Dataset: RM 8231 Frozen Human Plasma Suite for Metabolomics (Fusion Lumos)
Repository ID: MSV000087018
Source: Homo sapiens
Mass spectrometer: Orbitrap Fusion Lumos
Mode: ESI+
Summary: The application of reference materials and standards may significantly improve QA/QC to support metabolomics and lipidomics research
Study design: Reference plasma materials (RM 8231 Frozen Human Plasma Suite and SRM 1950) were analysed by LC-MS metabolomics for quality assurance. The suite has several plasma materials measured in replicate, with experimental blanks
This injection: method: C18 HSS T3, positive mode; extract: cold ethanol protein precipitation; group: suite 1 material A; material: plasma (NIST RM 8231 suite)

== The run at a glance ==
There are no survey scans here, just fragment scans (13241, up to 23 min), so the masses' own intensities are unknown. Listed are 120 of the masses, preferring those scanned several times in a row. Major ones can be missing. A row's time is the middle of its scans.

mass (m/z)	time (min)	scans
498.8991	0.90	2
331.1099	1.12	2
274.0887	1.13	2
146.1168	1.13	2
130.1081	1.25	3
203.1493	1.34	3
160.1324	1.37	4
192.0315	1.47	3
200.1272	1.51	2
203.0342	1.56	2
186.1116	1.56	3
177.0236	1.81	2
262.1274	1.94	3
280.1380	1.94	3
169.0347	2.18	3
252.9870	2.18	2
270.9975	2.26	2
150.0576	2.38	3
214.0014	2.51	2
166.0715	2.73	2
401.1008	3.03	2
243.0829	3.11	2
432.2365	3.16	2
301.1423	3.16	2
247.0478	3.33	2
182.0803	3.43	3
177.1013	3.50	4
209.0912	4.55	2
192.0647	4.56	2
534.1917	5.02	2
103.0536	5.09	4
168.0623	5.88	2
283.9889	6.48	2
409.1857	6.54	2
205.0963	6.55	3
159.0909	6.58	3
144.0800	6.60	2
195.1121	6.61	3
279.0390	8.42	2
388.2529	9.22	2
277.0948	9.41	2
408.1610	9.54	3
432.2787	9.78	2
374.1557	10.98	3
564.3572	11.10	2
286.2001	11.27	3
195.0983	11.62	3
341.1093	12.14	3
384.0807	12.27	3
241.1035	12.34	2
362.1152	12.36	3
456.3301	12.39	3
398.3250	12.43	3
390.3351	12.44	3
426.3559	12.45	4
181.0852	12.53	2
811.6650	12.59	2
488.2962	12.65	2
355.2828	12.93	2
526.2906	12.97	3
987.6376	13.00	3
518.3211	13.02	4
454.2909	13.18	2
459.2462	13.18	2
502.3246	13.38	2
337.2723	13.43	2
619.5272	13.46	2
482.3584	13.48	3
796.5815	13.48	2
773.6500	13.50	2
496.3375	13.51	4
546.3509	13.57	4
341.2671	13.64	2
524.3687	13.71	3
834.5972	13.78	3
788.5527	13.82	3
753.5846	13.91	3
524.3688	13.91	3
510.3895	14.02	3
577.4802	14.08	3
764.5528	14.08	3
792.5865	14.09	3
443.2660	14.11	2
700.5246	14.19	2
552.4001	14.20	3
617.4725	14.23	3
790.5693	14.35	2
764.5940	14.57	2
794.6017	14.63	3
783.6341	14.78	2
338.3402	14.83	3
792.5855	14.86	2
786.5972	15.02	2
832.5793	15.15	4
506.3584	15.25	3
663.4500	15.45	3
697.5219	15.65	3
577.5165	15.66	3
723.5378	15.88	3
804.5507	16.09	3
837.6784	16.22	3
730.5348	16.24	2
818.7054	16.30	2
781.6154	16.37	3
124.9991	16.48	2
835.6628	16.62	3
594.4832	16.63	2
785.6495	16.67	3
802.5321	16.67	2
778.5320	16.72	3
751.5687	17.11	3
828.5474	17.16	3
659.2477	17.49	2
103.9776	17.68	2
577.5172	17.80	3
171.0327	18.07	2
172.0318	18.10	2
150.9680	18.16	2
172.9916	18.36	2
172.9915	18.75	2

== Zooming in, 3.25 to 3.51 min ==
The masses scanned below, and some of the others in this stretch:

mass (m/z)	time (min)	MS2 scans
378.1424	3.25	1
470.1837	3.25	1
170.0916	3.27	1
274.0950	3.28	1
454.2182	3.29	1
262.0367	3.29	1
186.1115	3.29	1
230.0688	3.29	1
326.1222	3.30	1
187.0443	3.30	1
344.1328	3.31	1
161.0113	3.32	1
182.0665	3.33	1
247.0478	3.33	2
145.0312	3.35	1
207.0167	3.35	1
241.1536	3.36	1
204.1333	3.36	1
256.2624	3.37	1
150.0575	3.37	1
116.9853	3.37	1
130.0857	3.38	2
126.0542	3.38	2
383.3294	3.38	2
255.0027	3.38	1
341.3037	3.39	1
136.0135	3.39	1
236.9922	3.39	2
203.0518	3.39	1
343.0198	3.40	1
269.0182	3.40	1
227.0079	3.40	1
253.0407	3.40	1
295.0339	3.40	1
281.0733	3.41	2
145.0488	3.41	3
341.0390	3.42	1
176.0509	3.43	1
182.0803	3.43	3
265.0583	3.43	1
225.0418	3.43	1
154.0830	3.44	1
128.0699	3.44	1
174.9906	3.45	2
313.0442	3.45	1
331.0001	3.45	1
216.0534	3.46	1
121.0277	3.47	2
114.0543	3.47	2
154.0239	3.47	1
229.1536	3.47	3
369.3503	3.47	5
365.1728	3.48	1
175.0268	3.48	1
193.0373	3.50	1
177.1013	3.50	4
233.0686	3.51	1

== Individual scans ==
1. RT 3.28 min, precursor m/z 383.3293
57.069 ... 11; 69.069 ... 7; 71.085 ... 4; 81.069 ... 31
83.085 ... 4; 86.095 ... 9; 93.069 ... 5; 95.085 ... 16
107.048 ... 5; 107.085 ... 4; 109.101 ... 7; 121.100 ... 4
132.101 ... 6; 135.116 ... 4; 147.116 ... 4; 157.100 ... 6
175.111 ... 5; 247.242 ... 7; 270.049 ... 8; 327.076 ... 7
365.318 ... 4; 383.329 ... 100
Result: Precursor ion composition C27H43O+; no structure assigned.
Assigned peaks: 57.069 = C4H9+ | 69.069 = C5H9+ | 71.085 = C5H11+ | 81.069 = C6H9+ | 83.085 = C6H11+ | 93.069 = C7H9+ | 95.085 = C7H11+ | 107.048 = C7H7O+ | 107.085 = C8H11+ | 109.101 = C8H13+ | 121.100 = C9H13+ | 135.116 = C10H15+ | 147.116 = C11H15+ | 157.100 = C12H13+ | 175.111 = C12H15O+ | 365.318 = C27H41+ loss of H2O | 383.329 = C27H43O+ precursor

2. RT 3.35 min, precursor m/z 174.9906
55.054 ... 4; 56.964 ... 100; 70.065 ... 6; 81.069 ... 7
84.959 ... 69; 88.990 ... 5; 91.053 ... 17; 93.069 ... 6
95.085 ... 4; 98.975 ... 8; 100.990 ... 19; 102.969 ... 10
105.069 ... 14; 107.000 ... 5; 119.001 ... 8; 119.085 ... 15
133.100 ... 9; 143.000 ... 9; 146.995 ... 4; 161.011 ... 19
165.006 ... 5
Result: Reads as calcium adduct ion (CaC4H7O5+). This scan alone may not settle the call.

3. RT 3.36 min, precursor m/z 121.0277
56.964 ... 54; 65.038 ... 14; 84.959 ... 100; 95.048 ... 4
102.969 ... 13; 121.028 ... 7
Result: Reads as calcium adduct ion (CaCH9N2O2+).

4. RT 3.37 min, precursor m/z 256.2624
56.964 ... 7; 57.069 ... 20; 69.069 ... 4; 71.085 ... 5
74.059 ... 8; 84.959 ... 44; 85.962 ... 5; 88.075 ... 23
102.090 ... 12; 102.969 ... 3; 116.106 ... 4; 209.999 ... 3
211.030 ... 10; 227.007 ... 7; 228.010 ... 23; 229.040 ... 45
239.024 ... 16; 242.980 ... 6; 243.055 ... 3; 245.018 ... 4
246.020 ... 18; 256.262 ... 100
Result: Ion formula C16H34NO+; adduct and structure open. Much of the strong signal is not assigned to this ion.

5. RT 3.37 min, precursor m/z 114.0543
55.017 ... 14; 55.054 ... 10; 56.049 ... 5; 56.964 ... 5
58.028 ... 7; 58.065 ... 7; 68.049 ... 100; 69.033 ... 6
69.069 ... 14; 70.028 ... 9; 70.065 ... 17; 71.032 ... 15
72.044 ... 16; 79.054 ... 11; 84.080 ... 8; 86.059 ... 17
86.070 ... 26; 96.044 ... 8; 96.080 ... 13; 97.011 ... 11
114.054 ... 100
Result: Ion C5H8NO2+, likely [M+H]+ of C5H7NO2; structure open.
Assigned peaks: 55.017 = C3H3O+ loss of C2H5NO | 55.054 = C4H7+ loss of CHNO2 | 56.049 = C3H6N+ loss of C2H2O2 | 58.028 = C2H4NO+ loss of C3H4O | 58.065 = C3H8N+ loss of C2O2 | 68.049 = C4H6N+ loss of CH2O2 | 69.033 = C4H5O+ loss of CH3NO | 70.028 = C3H4NO+ loss of C2H4O | 70.065 = C4H8N+ loss of CO2 | 72.044 = C3H6NO+ loss of C2H2O | 86.059 = C4H8NO+ loss of CO | 96.044 = C5H6NO+ loss of H2O | 114.054 = C5H8NO2+ precursor

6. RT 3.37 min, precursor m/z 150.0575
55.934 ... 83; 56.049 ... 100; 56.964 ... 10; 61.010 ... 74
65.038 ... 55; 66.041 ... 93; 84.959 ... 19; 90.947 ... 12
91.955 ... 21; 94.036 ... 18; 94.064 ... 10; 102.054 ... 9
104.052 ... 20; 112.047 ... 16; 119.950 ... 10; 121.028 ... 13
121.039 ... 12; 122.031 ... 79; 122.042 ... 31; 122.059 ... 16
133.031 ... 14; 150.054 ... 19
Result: Likely Methionine, CSCCC(N)C(=O)O (C5H11NO2S, [M+H]+).

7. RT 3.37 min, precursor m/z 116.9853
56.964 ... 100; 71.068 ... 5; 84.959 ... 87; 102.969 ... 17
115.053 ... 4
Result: Reads as inorganic or metal-containing ion.

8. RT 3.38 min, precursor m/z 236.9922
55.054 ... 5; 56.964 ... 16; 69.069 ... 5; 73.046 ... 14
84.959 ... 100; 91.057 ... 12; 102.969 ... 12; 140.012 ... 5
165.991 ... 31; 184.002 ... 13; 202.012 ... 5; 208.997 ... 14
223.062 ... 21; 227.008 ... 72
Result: Precursor loses CO to 208.997.

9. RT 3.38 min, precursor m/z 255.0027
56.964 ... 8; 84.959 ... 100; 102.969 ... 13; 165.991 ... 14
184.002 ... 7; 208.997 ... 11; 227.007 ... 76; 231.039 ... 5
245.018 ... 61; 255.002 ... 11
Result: Reads as calcium adduct ion (CaC6H7N4O5+).

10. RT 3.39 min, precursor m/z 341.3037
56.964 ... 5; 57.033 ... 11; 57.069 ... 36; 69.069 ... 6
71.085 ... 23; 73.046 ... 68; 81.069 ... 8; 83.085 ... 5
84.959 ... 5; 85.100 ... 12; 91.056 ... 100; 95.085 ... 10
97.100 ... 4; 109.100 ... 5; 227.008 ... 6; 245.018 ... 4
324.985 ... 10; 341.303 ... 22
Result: Ion formula C21H41O3+; adduct and structure open. This scan alone may not settle the call. Much of the strong signal is not assigned to this ion.

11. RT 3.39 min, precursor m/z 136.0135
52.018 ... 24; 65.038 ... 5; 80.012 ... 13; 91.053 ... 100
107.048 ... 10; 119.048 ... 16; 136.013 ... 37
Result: Ion formula C5H2N3O2+; adduct and structure open. Another ion of the same compound would help confirm this. Much of the strong signal is not assigned to this ion.

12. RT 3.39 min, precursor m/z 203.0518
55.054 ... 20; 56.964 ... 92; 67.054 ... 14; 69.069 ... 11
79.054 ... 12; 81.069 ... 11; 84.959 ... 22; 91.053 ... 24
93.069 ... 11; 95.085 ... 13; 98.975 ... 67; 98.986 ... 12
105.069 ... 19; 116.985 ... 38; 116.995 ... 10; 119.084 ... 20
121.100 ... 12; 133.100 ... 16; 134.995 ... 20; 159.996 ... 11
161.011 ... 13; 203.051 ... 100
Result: Ion formula probably C6H12NaO6+. The call may need more than this one scan. Much of the strong signal is not assigned to this ion.

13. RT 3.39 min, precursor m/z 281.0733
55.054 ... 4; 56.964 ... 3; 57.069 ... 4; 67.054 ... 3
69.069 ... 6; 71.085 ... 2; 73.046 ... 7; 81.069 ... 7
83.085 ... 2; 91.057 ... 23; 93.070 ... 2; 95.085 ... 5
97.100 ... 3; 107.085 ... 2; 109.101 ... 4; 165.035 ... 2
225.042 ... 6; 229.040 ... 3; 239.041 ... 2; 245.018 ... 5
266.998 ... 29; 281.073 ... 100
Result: Reads as siloxane background ion.

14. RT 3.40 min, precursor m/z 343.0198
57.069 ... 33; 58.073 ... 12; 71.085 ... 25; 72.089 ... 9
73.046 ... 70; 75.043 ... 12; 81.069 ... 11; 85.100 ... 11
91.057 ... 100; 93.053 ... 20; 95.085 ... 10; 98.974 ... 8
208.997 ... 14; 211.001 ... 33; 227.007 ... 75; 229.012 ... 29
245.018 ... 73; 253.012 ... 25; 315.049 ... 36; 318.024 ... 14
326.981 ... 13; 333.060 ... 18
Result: By mass alone: 95.085 C7H11+, 93.053 C3H9O3+, 85.100 C6H13+, 81.069 C6H9+, 75.043 C3H7O2+, 71.085 C5H11+, 57.069 C4H9+.

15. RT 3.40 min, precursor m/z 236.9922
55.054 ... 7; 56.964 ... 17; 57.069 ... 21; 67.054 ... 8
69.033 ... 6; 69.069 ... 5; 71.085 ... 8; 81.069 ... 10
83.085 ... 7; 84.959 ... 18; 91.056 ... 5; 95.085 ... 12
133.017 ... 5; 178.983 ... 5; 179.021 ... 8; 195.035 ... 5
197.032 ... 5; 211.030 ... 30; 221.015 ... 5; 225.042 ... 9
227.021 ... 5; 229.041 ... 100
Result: No annotation.

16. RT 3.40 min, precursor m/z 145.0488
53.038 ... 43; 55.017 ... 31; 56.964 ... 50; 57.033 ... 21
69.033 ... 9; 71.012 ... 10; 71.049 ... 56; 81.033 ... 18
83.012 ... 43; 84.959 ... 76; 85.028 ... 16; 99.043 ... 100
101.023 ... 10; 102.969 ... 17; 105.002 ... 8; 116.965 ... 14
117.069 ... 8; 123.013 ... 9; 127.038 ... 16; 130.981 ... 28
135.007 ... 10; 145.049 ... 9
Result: Ion formula C6H9O4+; adduct and structure open.
Assigned peaks: 53.038 = C4H5+ loss of C2H4O4 | 55.017 = C3H3O+ loss of C3H6O3 | 57.033 = C3H5O+ loss of C3H4O3 | 69.033 = C4H5O+ loss of C2H4O3 | 71.012 = C3H3O2+ loss of C3H6O2 | 71.049 = C4H7O+ loss of C2H2O3 | 81.033 = C5H5O+ loss of CH2O2 + H2O | 83.012 = C4H3O2+ loss of C2H6O2 | 85.028 = C4H5O2+ loss of C2H4O2 | 99.043 = C5H7O2+ loss of CH2O2 | 101.023 = C4H5O3+ loss of C2H4O | 127.038 = C6H7O3+ loss of H2O | 145.049 = C6H9O4+ precursor

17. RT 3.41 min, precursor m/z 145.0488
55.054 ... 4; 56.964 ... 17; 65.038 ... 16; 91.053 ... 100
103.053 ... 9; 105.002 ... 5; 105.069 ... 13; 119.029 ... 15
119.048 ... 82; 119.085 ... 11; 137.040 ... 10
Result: Ion formula C6H9O4+; adduct and structure open. This scan alone may not settle the call. Much of the strong signal is not assigned to this ion.

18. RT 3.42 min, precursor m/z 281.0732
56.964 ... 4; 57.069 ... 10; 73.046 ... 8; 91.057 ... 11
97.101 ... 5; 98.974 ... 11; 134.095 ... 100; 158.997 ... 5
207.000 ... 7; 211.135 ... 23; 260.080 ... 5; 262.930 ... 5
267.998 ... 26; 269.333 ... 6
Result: Reads as siloxane background ion. This scan alone may not settle the call.

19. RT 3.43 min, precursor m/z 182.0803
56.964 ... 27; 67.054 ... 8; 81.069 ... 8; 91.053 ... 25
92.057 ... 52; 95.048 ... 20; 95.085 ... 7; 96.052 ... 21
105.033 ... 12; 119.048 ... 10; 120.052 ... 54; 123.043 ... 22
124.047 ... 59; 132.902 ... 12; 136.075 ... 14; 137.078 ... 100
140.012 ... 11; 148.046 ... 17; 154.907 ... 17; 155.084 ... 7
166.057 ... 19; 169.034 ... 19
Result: Ion formula probably C9H12NO3+. Much of the strong signal is not assigned to this ion.

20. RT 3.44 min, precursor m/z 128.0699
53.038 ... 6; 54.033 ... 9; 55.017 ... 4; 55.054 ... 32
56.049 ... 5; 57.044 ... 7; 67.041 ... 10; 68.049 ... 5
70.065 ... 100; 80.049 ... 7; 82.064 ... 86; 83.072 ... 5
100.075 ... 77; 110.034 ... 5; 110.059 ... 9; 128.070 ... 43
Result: Ion formula C6H10NO2+; adduct and structure open.
Assigned peaks: 53.038 = C4H5+ loss of C2H5NO2 | 54.033 = C3H4N+ loss of C3H6O2 | 55.017 = C3H3O+ loss of C3H7NO | 55.054 = C4H7+ loss of C2H3NO2 | 56.049 = C3H6N+ loss of C3H4O2 | 68.049 = C4H6N+ loss of C2H4O2 | 70.065 = C4H8N+ loss of C2H2O2 | 80.049 = C5H6N+ loss of CH4O2 | 82.064 = C5H8N+ loss of CH2O2 | 100.075 = C5H10NO+ loss of CO | 110.059 = C6H8NO+ loss of H2O | 128.070 = C6H10NO2+ precursor

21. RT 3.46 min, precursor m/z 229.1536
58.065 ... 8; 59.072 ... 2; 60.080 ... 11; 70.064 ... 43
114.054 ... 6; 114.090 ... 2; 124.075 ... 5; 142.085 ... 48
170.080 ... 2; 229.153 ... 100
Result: [M]+ of C11H21N2O3; best candidate, uncertain: Tmap, CC(C(=O)N1CCCC1C(=O)[O-])[N+](C)(C)C. Likely class: Carboxylic acids and derivatives.
Assigned peaks: 58.065 = C3H8N+ | 60.080 = C3H10N+ | 70.064 = C4H8N+ | 114.054 = C5H8NO2+ | 114.090 = C6H12NO+ | 124.075 = C7H10NO+ | 142.085 = C7H12NO2+ loss of C4H9NO | 170.080 = C8H12NO3+ loss of C3H9N | 229.153 = C11H21N2O3+ precursor
Candidates for C11H20N2O3 [M]+, with the chance of each: Tmap, CC(C(=O)N1CCCC1C(=O)[O-])[N+](C)(C)C: 70% | none of these: 30%

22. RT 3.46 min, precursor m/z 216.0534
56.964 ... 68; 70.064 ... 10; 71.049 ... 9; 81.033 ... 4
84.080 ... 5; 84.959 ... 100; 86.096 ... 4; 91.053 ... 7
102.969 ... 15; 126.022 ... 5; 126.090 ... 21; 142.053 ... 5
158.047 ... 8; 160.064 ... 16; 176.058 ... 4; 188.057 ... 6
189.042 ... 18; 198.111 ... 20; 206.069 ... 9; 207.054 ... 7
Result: Reads as calcium adduct ion (CaC7H14NO4+).

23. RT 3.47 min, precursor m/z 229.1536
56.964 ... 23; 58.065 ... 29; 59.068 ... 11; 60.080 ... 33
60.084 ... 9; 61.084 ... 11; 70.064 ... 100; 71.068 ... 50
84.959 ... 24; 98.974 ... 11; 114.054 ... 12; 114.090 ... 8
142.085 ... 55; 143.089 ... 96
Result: Likely Tmap, CC(C(=O)N1CCCC1C(=O)[O-])[N+](C)(C)C (C11H21N2O3, [M]+).
Assigned peaks: 58.065 = C3H8N+ | 60.080 = C3H10N+ protonated trimethylamine | 70.064 = C4H8N+ pyrrolinium (proline/pyrrolidine immonium) | 114.054 = C5H8NO2+ | 114.090 = C6H12NO+ | 142.085 = C7H12NO2+ loss of C4H9NO
Candidates for C11H20N2O3 [M]+, with the chance of each: Tmap, CC(C(=O)N1CCCC1C(=O)[O-])[N+](C)(C)C: 77% | none of these: 23%

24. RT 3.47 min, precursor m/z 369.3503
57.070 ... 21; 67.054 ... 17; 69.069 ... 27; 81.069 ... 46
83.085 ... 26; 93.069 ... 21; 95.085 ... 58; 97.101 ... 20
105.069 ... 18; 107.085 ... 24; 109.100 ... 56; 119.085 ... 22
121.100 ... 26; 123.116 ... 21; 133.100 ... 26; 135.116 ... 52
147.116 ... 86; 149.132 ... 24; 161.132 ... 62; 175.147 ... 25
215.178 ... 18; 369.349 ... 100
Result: Ion formula C27H45+; adduct and structure open. Likely class: Steroids and steroid derivatives.
Assigned peaks: 57.070 = C4H9+ | 67.054 = C5H7+ | 69.069 = C5H9+ | 81.069 = C6H9+ | 83.085 = C6H11+ | 93.069 = C7H9+ | 95.085 = C7H11+ | 97.101 = C7H13+ | 105.069 = C8H9+ | 107.085 = C8H11+ | 109.100 = C8H13+ | 119.085 = C9H11+ | 121.100 = C9H13+ | 123.116 = C9H15+ | 133.100 = C10H13+ | 135.116 = C10H15+ | 147.116 = C11H15+ | 149.132 = C11H17+ | 161.132 = C12H17+ | 175.147 = C13H19+ | 215.178 = C16H23+ | 369.349 = C27H45+ precursor

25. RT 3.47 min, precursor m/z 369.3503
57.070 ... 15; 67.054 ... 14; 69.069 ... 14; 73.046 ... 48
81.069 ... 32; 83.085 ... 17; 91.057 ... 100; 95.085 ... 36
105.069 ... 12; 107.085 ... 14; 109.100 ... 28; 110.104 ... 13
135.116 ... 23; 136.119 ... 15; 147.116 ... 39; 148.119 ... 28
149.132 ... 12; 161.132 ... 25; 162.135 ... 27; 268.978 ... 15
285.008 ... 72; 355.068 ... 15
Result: Ion formula C27H45+; adduct and structure open. Likely class: Steroids and steroid derivatives. This scan alone may not settle the call.
Assigned peaks: 57.070 = C4H9+ | 67.054 = C5H7+ | 69.069 = C5H9+ | 81.069 = C6H9+ | 83.085 = C6H11+ | 95.085 = C7H11+ | 105.069 = C8H9+ | 107.085 = C8H11+ | 109.100 = C8H13+ | 135.116 = C10H15+ | 147.116 = C11H15+ | 149.132 = C11H17+ | 161.132 = C12H17+
Candidates, with the chance of each: Cholestan-3-One, CC(C)CCCC(C)C1CCC2C3CCC4CC(=O)CCC4(C)C3CCC12C as [M+H-H2O]+: 16% | 5-beta-cholestan-3-beta,6-beta-diol, CC(C)CCCC(C)C1CCC2C3CC(O)C4CC(O)CCC4(C)C3CCC12C as [M+H-2H2O]+: 6% | 5beta-cholestane-3alpha,7alpha-diol, CC(C)CCCC(C)C1CCC2C3C(O)CC4CC(O)CCC4(C)C3CCC12C as [M+H-2H2O]+: 6% | 5alpha-Hydroxycholesterol, CC(C)CCCC(C)C1CCC2C3CCC4(O)CC(O)CCC4(C)C3CCC12C as [M+H-2H2O]+: 5% | CC(C)CCCC(C)C1CCC2C3CCC4CC(O)CC(O)C4(C)C3CCC12C as [M+H-2H2O]+: 5% | none of these: 62%

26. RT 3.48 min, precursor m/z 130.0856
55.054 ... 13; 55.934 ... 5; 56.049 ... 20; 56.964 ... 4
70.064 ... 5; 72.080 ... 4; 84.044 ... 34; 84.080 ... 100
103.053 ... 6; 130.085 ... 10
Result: Ion formula C6H12NO2+; adduct and structure open.
Assigned peaks: 55.054 = C4H7+ loss of C2H5NO2 | 56.049 = C3H6N+ loss of C3H6O2 | 70.064 = C4H8N+ loss of C2H4O2 | 72.080 = C4H10N+ loss of C2H2O2 | 84.044 = C4H6NO+ loss of C2H6O | 84.080 = C5H10N+ loss of CH2O2 | 130.085 = C6H12NO2+ precursor

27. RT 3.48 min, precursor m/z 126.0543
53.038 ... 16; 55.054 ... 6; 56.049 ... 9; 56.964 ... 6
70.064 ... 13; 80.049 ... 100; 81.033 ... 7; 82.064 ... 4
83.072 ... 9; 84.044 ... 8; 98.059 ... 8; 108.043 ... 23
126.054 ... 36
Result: Ion C6H8NO2+, likely [M+H]+ of C6H7NO2; structure open.
Assigned peaks: 53.038 = C4H5+ loss of C2H3NO2 | 55.054 = C4H7+ loss of C2HNO2 | 56.049 = C3H6N+ loss of C3H2O2 | 70.064 = C4H8N+ loss of C2O2 | 80.049 = C5H6N+ loss of CH2O2 | 81.033 = C5H5O+ loss of CH3NO | 82.064 = C5H8N+ loss of CO2 | 84.044 = C4H6NO+ loss of C2H2O | 98.059 = C5H8NO+ loss of CO | 108.043 = C6H6NO+ loss of H2O | 126.054 = C6H8NO2+ precursor
Candidates for C6H7NO2 [M+H]+, with the chance of each: 4-Aminocatechol, Nc1ccc(O)c(O)c1: 12% | 4-iminocyclohexa-1,5-diene-1,3-diol, N=C1C=CC(O)=CC1O: 4% | 3-aminobenzene-1,2-diol, Nc1cccc(O)c1O: 3% | none of these: 81%

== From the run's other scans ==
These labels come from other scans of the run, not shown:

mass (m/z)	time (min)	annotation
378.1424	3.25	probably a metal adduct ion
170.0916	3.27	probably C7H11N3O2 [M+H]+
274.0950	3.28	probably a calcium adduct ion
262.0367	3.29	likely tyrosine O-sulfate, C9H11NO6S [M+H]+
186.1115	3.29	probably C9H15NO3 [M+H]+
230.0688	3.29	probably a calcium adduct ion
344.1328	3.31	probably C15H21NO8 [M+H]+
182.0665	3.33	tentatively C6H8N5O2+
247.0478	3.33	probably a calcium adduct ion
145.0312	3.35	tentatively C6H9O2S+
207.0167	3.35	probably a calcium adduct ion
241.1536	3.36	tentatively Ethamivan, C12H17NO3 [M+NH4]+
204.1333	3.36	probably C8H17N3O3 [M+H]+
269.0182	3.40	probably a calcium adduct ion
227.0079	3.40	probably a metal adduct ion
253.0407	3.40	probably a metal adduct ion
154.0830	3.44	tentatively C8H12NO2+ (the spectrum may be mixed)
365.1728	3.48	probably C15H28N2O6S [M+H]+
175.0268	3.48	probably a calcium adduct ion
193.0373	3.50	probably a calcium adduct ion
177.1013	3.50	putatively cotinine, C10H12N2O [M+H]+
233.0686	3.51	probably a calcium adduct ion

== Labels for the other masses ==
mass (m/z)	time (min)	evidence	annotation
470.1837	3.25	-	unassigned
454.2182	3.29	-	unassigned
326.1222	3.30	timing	probably [M+H-H2O]+ of the molecule that gives 344.1328 (C15H21NO8)
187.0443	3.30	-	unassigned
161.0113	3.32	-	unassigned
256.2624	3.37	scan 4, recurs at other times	probably C16H34NO+ (the spectrum may be mixed) (perhaps background, or a peak's tail)
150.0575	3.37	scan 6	likely Methionine, C5H11NO2S [M+H]+
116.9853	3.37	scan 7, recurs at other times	probably an inorganic or metal-containing ion (perhaps background, or a peak's tail)
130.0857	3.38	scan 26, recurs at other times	C6H12NO2+ (perhaps background, or a peak's tail)
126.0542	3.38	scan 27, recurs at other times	probably C6H7NO2 [M+H]+ (perhaps background, or a peak's tail)
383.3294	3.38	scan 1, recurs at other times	C27H43O+ (perhaps background, or a peak's tail)
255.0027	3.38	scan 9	probably a calcium adduct ion
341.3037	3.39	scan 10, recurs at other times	probably C21H41O3+ (the spectrum may be mixed) (perhaps background, or a peak's tail)
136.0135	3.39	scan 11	probably C5H2N3O2+ (the spectrum may be mixed)
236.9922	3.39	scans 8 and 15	unassigned
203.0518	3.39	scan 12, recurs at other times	tentatively C6H12NaO6+ (the spectrum may be mixed) (perhaps background, or a peak's tail)
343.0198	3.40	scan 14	unassigned
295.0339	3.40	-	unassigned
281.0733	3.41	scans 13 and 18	probably a siloxane background ion
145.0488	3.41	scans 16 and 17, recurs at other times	C6H9O4+ (perhaps background, or a peak's tail)
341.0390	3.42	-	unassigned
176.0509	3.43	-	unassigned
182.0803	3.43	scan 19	tentatively C9H12NO3+ (the spectrum may be mixed)
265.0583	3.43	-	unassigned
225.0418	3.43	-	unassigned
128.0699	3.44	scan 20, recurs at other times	C6H10NO2+ (perhaps background, or a peak's tail)
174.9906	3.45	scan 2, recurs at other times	probably a calcium adduct ion (perhaps background, or a peak's tail)
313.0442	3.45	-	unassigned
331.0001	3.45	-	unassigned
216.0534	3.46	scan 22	probably a calcium adduct ion
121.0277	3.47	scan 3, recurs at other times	probably a calcium adduct ion (perhaps background, or a peak's tail)
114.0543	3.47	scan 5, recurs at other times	probably C5H7NO2 [M+H]+ (perhaps background, or a peak's tail)
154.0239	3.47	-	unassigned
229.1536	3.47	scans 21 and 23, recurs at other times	likely Tmap, C11H21N2O3 [M]+ (perhaps background, or a peak's tail)
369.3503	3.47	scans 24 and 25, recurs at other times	C27H45+ (perhaps background, or a peak's tail)

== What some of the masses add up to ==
- At 3.31 min, 2 masses probably come from one molecule, C15H21NO8: 344.1328 [M+H]+ and 326.1222 [M+H-H2O]+.